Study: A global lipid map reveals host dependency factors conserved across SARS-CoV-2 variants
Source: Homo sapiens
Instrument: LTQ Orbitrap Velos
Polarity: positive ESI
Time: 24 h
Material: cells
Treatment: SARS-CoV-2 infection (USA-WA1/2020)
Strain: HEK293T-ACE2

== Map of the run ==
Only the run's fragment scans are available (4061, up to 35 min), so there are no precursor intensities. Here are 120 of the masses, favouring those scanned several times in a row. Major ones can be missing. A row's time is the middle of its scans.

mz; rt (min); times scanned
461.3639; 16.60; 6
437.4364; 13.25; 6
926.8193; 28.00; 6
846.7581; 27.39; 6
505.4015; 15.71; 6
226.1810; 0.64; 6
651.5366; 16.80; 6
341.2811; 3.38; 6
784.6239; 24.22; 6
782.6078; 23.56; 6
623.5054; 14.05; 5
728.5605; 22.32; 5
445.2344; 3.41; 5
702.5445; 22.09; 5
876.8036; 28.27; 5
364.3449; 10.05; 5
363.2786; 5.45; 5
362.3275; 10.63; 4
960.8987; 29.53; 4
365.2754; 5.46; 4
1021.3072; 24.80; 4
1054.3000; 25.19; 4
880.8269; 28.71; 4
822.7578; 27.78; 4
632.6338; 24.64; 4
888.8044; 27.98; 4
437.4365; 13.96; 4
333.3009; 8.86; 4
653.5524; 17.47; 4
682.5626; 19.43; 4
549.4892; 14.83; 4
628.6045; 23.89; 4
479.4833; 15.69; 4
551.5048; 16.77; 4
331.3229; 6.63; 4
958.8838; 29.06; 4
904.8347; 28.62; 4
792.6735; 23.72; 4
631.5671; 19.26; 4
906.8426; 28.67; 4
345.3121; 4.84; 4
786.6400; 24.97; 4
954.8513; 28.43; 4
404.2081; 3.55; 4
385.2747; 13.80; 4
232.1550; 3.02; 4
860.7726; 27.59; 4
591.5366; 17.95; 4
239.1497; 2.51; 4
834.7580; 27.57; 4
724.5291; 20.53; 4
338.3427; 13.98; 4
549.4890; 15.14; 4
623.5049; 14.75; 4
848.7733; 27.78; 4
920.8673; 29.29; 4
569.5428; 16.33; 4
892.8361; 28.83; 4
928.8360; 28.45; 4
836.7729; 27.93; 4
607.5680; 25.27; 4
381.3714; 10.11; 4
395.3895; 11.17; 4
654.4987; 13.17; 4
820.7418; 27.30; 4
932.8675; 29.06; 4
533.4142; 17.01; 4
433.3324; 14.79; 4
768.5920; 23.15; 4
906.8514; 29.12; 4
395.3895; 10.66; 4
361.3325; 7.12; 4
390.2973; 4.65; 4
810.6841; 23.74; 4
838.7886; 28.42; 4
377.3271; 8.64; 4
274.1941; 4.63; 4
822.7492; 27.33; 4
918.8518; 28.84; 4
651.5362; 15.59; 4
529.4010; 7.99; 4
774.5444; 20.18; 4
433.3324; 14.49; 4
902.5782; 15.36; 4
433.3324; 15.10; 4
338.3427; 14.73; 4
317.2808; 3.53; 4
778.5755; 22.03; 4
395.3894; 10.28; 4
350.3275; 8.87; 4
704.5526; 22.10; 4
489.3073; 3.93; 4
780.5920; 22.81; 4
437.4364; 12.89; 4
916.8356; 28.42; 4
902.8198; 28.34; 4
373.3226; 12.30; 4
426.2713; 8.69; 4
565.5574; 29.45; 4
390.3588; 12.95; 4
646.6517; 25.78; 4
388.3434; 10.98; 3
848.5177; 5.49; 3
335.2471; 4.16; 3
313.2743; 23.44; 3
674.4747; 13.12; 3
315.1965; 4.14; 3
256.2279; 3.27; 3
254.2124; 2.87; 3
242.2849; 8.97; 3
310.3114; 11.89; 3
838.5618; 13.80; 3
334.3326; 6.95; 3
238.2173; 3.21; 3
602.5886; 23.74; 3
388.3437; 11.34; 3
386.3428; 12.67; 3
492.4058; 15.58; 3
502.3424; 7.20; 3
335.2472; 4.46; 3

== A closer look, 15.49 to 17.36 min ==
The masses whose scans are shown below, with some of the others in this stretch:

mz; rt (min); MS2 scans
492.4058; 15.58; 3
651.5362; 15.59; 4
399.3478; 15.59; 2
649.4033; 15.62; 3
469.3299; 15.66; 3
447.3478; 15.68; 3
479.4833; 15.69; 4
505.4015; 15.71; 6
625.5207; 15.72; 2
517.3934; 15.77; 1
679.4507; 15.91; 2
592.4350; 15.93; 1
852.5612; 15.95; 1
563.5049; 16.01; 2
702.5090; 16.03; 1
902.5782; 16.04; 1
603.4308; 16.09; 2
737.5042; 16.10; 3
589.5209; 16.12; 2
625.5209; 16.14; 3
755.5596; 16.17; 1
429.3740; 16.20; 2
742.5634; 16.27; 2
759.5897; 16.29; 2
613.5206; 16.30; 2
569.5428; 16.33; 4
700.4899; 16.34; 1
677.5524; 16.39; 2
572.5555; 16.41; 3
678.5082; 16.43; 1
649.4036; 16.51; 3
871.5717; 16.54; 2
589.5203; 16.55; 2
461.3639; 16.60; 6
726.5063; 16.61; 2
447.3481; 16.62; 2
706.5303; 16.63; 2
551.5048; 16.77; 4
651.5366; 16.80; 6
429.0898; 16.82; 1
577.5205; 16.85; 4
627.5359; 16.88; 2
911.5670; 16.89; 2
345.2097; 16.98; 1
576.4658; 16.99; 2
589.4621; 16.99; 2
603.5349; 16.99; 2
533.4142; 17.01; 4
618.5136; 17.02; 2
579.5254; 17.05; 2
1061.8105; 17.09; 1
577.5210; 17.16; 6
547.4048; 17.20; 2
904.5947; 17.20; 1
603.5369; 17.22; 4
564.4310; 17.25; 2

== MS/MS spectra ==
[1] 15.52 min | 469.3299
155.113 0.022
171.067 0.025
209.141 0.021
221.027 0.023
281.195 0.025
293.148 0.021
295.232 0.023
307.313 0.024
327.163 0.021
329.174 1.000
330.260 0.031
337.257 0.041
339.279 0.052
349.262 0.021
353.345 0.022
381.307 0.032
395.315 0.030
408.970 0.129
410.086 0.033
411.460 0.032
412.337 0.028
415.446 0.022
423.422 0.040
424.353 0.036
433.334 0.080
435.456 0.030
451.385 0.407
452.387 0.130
C28H46NaO4+; most likely C28H46O4 as [M+Na]+. No structure assigned. Confidence 0.71.
Peak formulas, by exact mass:
- 329.174 = C18H26NaO4+
- 433.334 = C27H45O4+ loss of CHNa

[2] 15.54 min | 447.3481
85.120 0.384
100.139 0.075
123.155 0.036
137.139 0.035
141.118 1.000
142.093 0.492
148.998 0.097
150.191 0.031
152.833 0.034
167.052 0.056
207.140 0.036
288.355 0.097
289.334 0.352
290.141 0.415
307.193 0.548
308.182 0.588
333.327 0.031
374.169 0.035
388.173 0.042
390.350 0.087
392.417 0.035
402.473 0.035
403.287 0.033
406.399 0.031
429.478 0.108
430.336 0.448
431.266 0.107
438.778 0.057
Comes out with scan 1, and together they fit one molecule, C28H46O4, as [M+Na]+ there and [M+H]+ here. That would make the ion C28H47O4+.

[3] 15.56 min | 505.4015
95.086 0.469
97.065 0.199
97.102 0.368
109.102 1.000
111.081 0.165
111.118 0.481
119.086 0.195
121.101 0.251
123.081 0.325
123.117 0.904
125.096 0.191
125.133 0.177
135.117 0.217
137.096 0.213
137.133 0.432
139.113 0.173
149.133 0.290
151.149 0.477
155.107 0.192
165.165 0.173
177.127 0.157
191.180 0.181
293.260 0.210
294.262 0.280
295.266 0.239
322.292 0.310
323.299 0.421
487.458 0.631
Tentative composition C30H53N2O4+. A better scan would help confirm this. Confidence 0.79.
Peak formulas, by exact mass:
- 95.086 = C7H11+
- 97.065 = C6H9O+
- 97.102 = C7H13+
- 109.102 = C8H13+
- 111.081 = C7H11O+
- 111.118 = C8H15+
- 119.086 = C9H11+
- 121.101 = C9H13+
- 123.081 = C8H11O+
- 123.117 = C9H15+
- 125.096 = C8H13O+
- 125.133 = C9H17+
- 135.117 = C10H15+
- 137.096 = C9H13O+
- 137.133 = C10H17+
- 139.113 = C9H15O+
- 149.133 = C11H17+
- 151.149 = C11H19+
- 155.107 = C9H15O2+
- 165.165 = C12H21+
- 177.127 = C12H17O+
- 191.180 = C14H23+
- 293.260 = C18H33N2O+

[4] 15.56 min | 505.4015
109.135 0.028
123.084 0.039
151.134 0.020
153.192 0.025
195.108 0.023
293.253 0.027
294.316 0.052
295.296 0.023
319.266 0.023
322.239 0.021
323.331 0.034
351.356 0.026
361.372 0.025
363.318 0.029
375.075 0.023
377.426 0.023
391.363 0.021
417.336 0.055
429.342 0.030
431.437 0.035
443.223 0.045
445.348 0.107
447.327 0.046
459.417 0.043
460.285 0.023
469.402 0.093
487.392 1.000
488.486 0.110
Tentative composition C30H53N2O4+. Confidence 0.80.
Peak formulas, by exact mass:
- 294.316 = C20H40N+
- 487.392 = C30H51N2O3+ loss of H2O

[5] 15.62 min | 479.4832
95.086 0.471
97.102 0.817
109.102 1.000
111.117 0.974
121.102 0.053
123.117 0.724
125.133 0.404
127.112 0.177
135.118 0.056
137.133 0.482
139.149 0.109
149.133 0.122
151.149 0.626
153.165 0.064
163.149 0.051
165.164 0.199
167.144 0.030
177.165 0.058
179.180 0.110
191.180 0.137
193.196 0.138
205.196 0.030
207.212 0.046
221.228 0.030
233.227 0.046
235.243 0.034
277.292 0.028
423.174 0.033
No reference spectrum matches. Tentative formulas, best first: C32H63O2+ 0.89. If C32H63O2+: assigned product ions: 233.227 C17H29+, 207.212 C15H27+, 193.196 C14H25+, 191.180 C14H23+, 179.180 C13H23+, 177.165 C13H21+, 165.164 C12H21+, 163.149 C12H19+, 153.165 C11H21+, 151.149 C11H19+, 149.133 C11H17+, 139.149 C10H19+, 137.133 C10H17+, 135.118 C10H15+, 127.112 C8H15O+, 125.133 C9H17+, 123.117 C9H15+, 121.102 C9H13+, 111.117 C8H15+, 109.102 C8H13+, 97.102 C7H13+, 95.086 C7H11+.

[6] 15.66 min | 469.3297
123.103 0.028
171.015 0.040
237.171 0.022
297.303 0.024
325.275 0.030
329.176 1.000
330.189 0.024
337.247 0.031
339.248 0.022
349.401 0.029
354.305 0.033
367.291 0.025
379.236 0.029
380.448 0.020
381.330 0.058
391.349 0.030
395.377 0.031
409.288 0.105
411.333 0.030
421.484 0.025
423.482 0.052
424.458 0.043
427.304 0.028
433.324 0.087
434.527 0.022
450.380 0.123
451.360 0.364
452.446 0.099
Tentative composition C28H46NaO4+. A better scan would help confirm this.

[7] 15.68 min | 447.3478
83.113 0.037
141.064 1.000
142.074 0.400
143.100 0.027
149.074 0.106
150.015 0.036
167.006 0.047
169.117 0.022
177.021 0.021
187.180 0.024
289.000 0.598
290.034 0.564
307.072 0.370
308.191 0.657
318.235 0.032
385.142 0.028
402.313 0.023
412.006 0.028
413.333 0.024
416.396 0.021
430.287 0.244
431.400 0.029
Comes out with scan 1, and the two masses fit one molecule, C28H46O4, as [M+Na]+ there and [M+H]+ here. That would make the ion C28H47O4+.

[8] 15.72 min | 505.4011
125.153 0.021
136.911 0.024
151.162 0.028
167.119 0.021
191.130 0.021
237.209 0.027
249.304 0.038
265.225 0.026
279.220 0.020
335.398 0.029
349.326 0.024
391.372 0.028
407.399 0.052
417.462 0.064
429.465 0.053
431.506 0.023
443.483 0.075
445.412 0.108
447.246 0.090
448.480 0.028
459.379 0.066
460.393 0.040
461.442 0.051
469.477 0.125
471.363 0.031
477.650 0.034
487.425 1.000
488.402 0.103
Tentative composition C30H53N2O4+. A better scan would help confirm this. Much of the strong signal is not assigned to this ion.

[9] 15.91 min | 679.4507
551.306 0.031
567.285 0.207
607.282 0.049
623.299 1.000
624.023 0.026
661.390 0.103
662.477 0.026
Tentative composition C42H64O5P+. A better scan would help confirm this. Much of the strong signal is not assigned to this ion.

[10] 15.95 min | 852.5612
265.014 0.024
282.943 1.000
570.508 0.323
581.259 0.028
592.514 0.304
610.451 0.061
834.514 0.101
Tentative composition C43H83NO13P+. A better scan would help confirm this.

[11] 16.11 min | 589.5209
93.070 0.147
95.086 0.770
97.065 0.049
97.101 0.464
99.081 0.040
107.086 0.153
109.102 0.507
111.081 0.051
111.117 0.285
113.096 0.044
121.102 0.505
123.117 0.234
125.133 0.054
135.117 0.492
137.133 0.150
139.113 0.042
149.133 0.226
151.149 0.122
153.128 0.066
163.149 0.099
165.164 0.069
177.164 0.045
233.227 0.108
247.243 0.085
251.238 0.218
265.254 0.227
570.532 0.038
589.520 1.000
The ion is C38H69O4+. Confidence 0.99. Likely class: Glycerolipids.
Peak formulas, by exact mass:
- 93.070 = C7H9+
- 95.086 = C7H11+
- 97.065 = C6H9O+
- 97.101 = C7H13+
- 99.081 = C6H11O+
- 107.086 = C8H11+
- 109.102 = C8H13+
- 111.081 = C7H11O+
- 111.117 = C8H15+
- 113.096 = C7H13O+
- 121.102 = C9H13+
- 123.117 = C9H15+
- 125.133 = C9H17+
- 135.117 = C10H15+
- 137.133 = C10H17+
- 139.113 = C9H15O+
- 149.133 = C11H17+
- 151.149 = C11H19+
- 153.128 = C10H17O+
- 163.149 = C12H19+
- 165.164 = C12H21+
- 177.164 = C13H21+
- 233.227 = C17H29+
- 247.243 = C18H31+
- 251.238 = C17H31O+
- 265.254 = C18H33O+
- 589.520 = precursor

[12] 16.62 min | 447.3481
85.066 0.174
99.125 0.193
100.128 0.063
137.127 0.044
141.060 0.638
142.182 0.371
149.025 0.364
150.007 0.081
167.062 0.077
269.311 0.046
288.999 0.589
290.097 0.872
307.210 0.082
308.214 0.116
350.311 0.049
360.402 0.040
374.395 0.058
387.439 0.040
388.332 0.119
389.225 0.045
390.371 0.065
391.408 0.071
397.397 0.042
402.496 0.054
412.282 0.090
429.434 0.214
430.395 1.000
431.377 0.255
Tentative composition C28H47O4+. Much of the strong signal is not assigned to this ion.

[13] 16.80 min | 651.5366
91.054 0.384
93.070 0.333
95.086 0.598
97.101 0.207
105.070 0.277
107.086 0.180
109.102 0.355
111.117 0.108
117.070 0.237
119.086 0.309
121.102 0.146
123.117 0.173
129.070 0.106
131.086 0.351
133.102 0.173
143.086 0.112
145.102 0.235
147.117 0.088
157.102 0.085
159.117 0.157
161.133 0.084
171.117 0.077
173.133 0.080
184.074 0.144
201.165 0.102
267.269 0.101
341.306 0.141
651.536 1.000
C43H71O4+; most likely C43H72O5 as [M+H-H2O]+. No structure assigned. Confidence 0.95.
Peak formulas, by exact mass:
- 91.054 = C7H7+
- 93.070 = C7H9+
- 95.086 = C7H11+
- 97.101 = C7H13+
- 105.070 = C8H9+
- 107.086 = C8H11+
- 109.102 = C8H13+
- 111.117 = C8H15+
- 117.070 = C9H9+
- 119.086 = C9H11+
- 121.102 = C9H13+
- 123.117 = C9H15+
- 129.070 = C10H9+
- 131.086 = C10H11+
- 133.102 = C10H13+
- 143.086 = C11H11+
- 145.102 = C11H13+
- 147.117 = C11H15+
- 157.102 = C12H13+
- 159.117 = C12H15+
- 161.133 = C12H17+
- 171.117 = C13H15+
- 173.133 = C13H17+
- 201.165 = C15H21+
- 267.269 = C18H35O+
- 341.306 = C21H41O3+
- 651.536 = precursor

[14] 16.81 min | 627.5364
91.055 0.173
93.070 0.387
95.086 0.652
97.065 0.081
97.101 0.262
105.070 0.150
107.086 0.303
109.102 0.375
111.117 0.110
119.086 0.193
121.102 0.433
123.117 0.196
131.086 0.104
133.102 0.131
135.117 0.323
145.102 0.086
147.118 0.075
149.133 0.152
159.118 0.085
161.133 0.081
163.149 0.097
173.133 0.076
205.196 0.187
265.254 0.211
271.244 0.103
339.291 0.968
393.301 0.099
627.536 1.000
C41H71O4+; most likely C41H72O5 as [M+H-H2O]+. No structure assigned. Confidence 0.96.
Peak formulas, by exact mass:
- 91.055 = C7H7+
- 93.070 = C7H9+
- 95.086 = C7H11+
- 97.065 = C6H9O+
- 97.101 = C7H13+
- 105.070 = C8H9+
- 107.086 = C8H11+
- 109.102 = C8H13+
- 111.117 = C8H15+
- 119.086 = C9H11+
- 121.102 = C9H13+
- 123.117 = C9H15+
- 131.086 = C10H11+
- 133.102 = C10H13+
- 135.117 = C10H15+
- 145.102 = C11H13+
- 147.118 = C11H15+
- 149.133 = C11H17+
- 159.118 = C12H15+
- 161.133 = C12H17+
- 163.149 = C12H19+
- 173.133 = C13H17+
- 205.196 = C15H25+
- 265.254 = C18H33O+
- 271.244 = C20H31+
- 339.291 = C21H39O3+
- 393.301 = C24H41O4+
- 627.536 = precursor

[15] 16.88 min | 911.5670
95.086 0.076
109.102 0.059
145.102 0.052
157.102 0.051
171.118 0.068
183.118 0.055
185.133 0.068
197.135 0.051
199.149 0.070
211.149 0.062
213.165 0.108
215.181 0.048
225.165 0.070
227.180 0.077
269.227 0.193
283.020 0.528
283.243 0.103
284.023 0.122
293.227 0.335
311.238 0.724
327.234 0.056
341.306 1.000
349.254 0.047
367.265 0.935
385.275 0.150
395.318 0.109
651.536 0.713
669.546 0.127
C49H84O13P+; most likely C49H83O13P as [M+H]+. No structure assigned. Confidence 0.94. Likely class: Glycerophospholipids.
Peak formulas, by exact mass:
- 95.086 = C7H11+
- 109.102 = C8H13+
- 145.102 = C11H13+
- 157.102 = C12H13+
- 171.118 = C13H15+
- 183.118 = C14H15+
- 185.133 = C14H17+
- 199.149 = C15H19+
- 211.149 = C16H19+
- 213.165 = C16H21+
- 215.181 = C16H23+
- 225.165 = C17H21+
- 227.180 = C17H23+
- 269.227 = C20H29+
- 283.243 = C21H31+
- 293.227 = C22H29+
- 311.238 = C22H31O+
- 327.234 = C22H31O2+
- 341.306 = C21H41O3+
- 349.254 = C25H33O+
- 367.265 = C25H35O2+
- 385.275 = C25H37O3+
- 395.318 = C24H43O4+

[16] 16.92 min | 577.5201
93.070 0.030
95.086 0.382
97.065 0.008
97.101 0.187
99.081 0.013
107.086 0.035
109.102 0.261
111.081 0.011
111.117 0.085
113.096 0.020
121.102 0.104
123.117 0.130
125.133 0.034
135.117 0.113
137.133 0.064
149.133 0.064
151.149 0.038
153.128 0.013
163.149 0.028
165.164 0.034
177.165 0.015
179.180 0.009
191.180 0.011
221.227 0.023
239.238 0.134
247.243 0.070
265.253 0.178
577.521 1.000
The ion is C37H69O4+. Confidence 1.00. Likely class: Glycerolipids.
Peak formulas, by exact mass:
- 93.070 = C7H9+
- 95.086 = C7H11+
- 97.101 = C7H13+
- 107.086 = C8H11+
- 109.102 = C8H13+
- 111.117 = C8H15+
- 113.096 = C7H13O+
- 121.102 = C9H13+
- 123.117 = C9H15+
- 125.133 = C9H17+
- 135.117 = C10H15+
- 137.133 = C10H17+
- 149.133 = C11H17+
- 151.149 = C11H19+
- 163.149 = C12H19+
- 165.164 = C12H21+
- 221.227 = C16H29+
- 239.238 = C16H31O+
- 247.243 = C18H31+
- 265.253 = C18H33O+
- 577.521 = precursor

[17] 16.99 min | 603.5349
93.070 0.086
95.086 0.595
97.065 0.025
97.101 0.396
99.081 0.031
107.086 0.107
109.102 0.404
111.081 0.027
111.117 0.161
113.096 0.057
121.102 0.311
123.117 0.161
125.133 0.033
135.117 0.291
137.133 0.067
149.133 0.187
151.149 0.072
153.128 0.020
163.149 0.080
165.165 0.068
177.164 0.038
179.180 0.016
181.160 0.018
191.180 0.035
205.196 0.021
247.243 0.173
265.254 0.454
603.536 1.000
C39H71O4+; most likely C39H72O5 as [M+H-H2O]+. No structure assigned. Confidence 0.96.
Peak formulas, by exact mass:
- 93.070 = C7H9+
- 95.086 = C7H11+
- 97.065 = C6H9O+
- 97.101 = C7H13+
- 99.081 = C6H11O+
- 107.086 = C8H11+
- 109.102 = C8H13+
- 111.081 = C7H11O+
- 111.117 = C8H15+
- 113.096 = C7H13O+
- 121.102 = C9H13+
- 123.117 = C9H15+
- 125.133 = C9H17+
- 135.117 = C10H15+
- 137.133 = C10H17+
- 149.133 = C11H17+
- 151.149 = C11H19+
- 163.149 = C12H19+
- 165.165 = C12H21+
- 177.164 = C13H21+
- 191.180 = C14H23+
- 247.243 = C18H31+
- 265.254 = C18H33O+
- 603.536 = precursor

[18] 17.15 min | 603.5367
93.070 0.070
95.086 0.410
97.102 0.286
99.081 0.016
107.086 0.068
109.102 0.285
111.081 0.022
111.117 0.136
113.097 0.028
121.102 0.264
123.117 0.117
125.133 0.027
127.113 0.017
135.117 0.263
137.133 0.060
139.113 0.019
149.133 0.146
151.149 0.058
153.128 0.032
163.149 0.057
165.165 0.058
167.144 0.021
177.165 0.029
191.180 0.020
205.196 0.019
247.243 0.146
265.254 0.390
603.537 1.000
C39H71O4+; most likely C39H72O5 as [M+H-H2O]+. No structure assigned. Confidence 0.96.
Peak formulas, by exact mass:
- 93.070 = C7H9+
- 95.086 = C7H11+
- 97.102 = C7H13+
- 107.086 = C8H11+
- 109.102 = C8H13+
- 111.081 = C7H11O+
- 111.117 = C8H15+
- 113.097 = C7H13O+
- 121.102 = C9H13+
- 123.117 = C9H15+
- 125.133 = C9H17+
- 127.113 = C8H15O+
- 135.117 = C10H15+
- 137.133 = C10H17+
- 139.113 = C9H15O+
- 149.133 = C11H17+
- 151.149 = C11H19+
- 153.128 = C10H17O+
- 163.149 = C12H19+
- 165.165 = C12H21+
- 167.144 = C11H19O+
- 177.165 = C13H21+
- 191.180 = C14H23+
- 205.196 = C15H25+
- 247.243 = C18H31+
- 265.254 = C18H33O+
- 603.537 = precursor

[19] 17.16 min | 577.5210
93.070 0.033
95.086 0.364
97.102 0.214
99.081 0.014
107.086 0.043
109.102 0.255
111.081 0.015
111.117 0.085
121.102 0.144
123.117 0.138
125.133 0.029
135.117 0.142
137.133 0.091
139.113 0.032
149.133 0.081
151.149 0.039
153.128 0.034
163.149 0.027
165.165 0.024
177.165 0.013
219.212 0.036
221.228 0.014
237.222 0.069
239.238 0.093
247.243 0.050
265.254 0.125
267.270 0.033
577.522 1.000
The ion is C37H69O4+. Confidence 1.00. Likely class: Glycerolipids.
Peak formulas, by exact mass:
- 93.070 = C7H9+
- 95.086 = C7H11+
- 97.102 = C7H13+
- 107.086 = C8H11+
- 109.102 = C8H13+
- 111.081 = C7H11O+
- 111.117 = C8H15+
- 121.102 = C9H13+
- 123.117 = C9H15+
- 125.133 = C9H17+
- 135.117 = C10H15+
- 137.133 = C10H17+
- 139.113 = C9H15O+
- 149.133 = C11H17+
- 151.149 = C11H19+
- 153.128 = C10H17O+
- 163.149 = C12H19+
- 165.165 = C12H21+
- 219.212 = C16H27+
- 237.222 = C16H29O+
- 239.238 = C16H31O+
- 247.243 = C18H31+
- 265.254 = C18H33O+
- 267.270 = C18H35O+
- 577.522 = precursor

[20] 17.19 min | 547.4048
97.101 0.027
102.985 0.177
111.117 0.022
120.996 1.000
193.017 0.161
Tentative composition C30H59O6S+. Confidence 0.88.
Peak formulas, by exact mass:
- 102.985 = C3H3O2S+
- 120.996 = C3H5O3S+
- 193.017 = C6H9O5S+

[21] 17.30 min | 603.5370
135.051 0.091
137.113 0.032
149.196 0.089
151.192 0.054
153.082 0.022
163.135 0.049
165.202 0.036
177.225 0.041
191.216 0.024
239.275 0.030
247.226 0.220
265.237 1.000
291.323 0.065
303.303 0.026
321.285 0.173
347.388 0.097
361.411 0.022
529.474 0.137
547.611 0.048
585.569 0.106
Tentative composition C39H71O4+. Much of the strong signal is not assigned to this ion.

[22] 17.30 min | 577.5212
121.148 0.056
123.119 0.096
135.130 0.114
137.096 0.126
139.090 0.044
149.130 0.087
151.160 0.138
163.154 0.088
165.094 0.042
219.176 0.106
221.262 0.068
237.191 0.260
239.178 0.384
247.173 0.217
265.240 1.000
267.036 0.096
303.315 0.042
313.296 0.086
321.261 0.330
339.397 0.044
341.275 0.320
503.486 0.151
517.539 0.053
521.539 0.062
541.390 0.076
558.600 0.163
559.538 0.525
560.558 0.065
Tentative composition C37H69O4+. Much of the strong signal is not assigned to this ion.

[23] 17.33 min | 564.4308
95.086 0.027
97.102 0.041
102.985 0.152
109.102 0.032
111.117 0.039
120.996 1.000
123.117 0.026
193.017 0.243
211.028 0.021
C30H62NO6S+; most likely C30H58O6S as [M+NH4]+. No structure assigned. Confidence 0.83.
Ranked candidates for C30H58O6S [M+NH4]+:
- 0.46 Propanoic acid, 3,3'-sulfonylbis-, didodecyl ester, CCCCCCCCCCCCOC(=O)CCS(=O)(=O)CCC(=O)OCCCCCCCCCCCC
- 0.54 not listed
Peak formulas, by exact mass:
- 97.102 = C7H13+
- 102.985 = C3H3O2S+
- 120.996 = C3H5O3S+
- 193.017 = C6H9O5S+

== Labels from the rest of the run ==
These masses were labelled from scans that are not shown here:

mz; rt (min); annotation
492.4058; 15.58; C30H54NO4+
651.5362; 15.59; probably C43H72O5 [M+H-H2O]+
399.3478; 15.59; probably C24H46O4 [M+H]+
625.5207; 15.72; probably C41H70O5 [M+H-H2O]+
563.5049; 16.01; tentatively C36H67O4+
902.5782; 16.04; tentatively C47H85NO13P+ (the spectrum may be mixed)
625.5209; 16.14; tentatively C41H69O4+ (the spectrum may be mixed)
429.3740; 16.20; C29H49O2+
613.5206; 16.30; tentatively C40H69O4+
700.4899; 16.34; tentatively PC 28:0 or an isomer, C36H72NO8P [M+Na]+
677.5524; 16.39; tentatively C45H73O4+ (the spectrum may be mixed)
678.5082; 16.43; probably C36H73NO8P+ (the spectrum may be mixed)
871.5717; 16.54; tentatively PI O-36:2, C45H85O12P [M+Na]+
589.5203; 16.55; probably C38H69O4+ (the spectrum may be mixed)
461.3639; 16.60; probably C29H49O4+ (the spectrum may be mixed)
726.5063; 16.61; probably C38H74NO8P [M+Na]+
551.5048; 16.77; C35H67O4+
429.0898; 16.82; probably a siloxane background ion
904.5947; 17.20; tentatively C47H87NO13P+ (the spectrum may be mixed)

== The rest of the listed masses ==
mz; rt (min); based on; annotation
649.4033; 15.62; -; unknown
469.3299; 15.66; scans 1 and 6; probably C28H46O4 [M+Na]+
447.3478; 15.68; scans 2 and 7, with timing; probably [M+H]+ of the molecule that gives 469.3299 (C28H46O4)
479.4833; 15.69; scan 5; unknown
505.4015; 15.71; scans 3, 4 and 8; tentatively C30H53N2O4+
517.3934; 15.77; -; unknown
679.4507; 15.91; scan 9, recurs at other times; tentatively C42H64O5P+ (the spectrum may be mixed) (perhaps background, or a peak's tail)
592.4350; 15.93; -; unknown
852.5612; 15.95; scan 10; tentatively C43H83NO13P+
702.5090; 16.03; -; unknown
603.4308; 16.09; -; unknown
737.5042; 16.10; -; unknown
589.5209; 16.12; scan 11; C38H69O4+
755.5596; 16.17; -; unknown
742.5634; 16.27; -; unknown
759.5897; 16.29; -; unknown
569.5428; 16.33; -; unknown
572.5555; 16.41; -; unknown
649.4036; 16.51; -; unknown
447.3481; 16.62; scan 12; tentatively C28H47O4+ (the spectrum may be mixed)
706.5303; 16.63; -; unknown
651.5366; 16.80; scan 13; probably C43H72O5 [M+H-H2O]+
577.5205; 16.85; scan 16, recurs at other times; C37H69O4+ (perhaps background, or a peak's tail)
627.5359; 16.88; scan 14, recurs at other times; probably C41H72O5 [M+H-H2O]+ (perhaps background, or a peak's tail)
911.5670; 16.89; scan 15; probably C49H83O13P [M+H]+
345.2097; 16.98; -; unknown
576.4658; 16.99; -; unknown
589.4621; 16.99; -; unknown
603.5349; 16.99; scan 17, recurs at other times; probably C39H72O5 [M+H-H2O]+ (perhaps background, or a peak's tail)
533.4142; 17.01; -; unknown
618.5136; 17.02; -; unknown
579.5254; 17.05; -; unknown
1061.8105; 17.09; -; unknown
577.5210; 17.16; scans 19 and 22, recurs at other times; C37H69O4+ (perhaps background, or a peak's tail)
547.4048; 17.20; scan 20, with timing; probably [M+H]+ of the molecule that gives 564.4310 (C30H58O6S)
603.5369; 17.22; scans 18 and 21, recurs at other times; probably C39H72O5 [M+H-H2O]+ (perhaps background, or a peak's tail)
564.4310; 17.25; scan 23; probably C30H58O6S [M+NH4]+

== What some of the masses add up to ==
- At 15.66 min, 2 masses probably come from one molecule, C28H46O4: 469.3299 [M+Na]+ and 447.3478 [M+H]+.
- At 17.25 min, 2 masses probably come from one molecule, C30H58O6S: 564.4310 [M+NH4]+ and 547.4048 [M+H]+.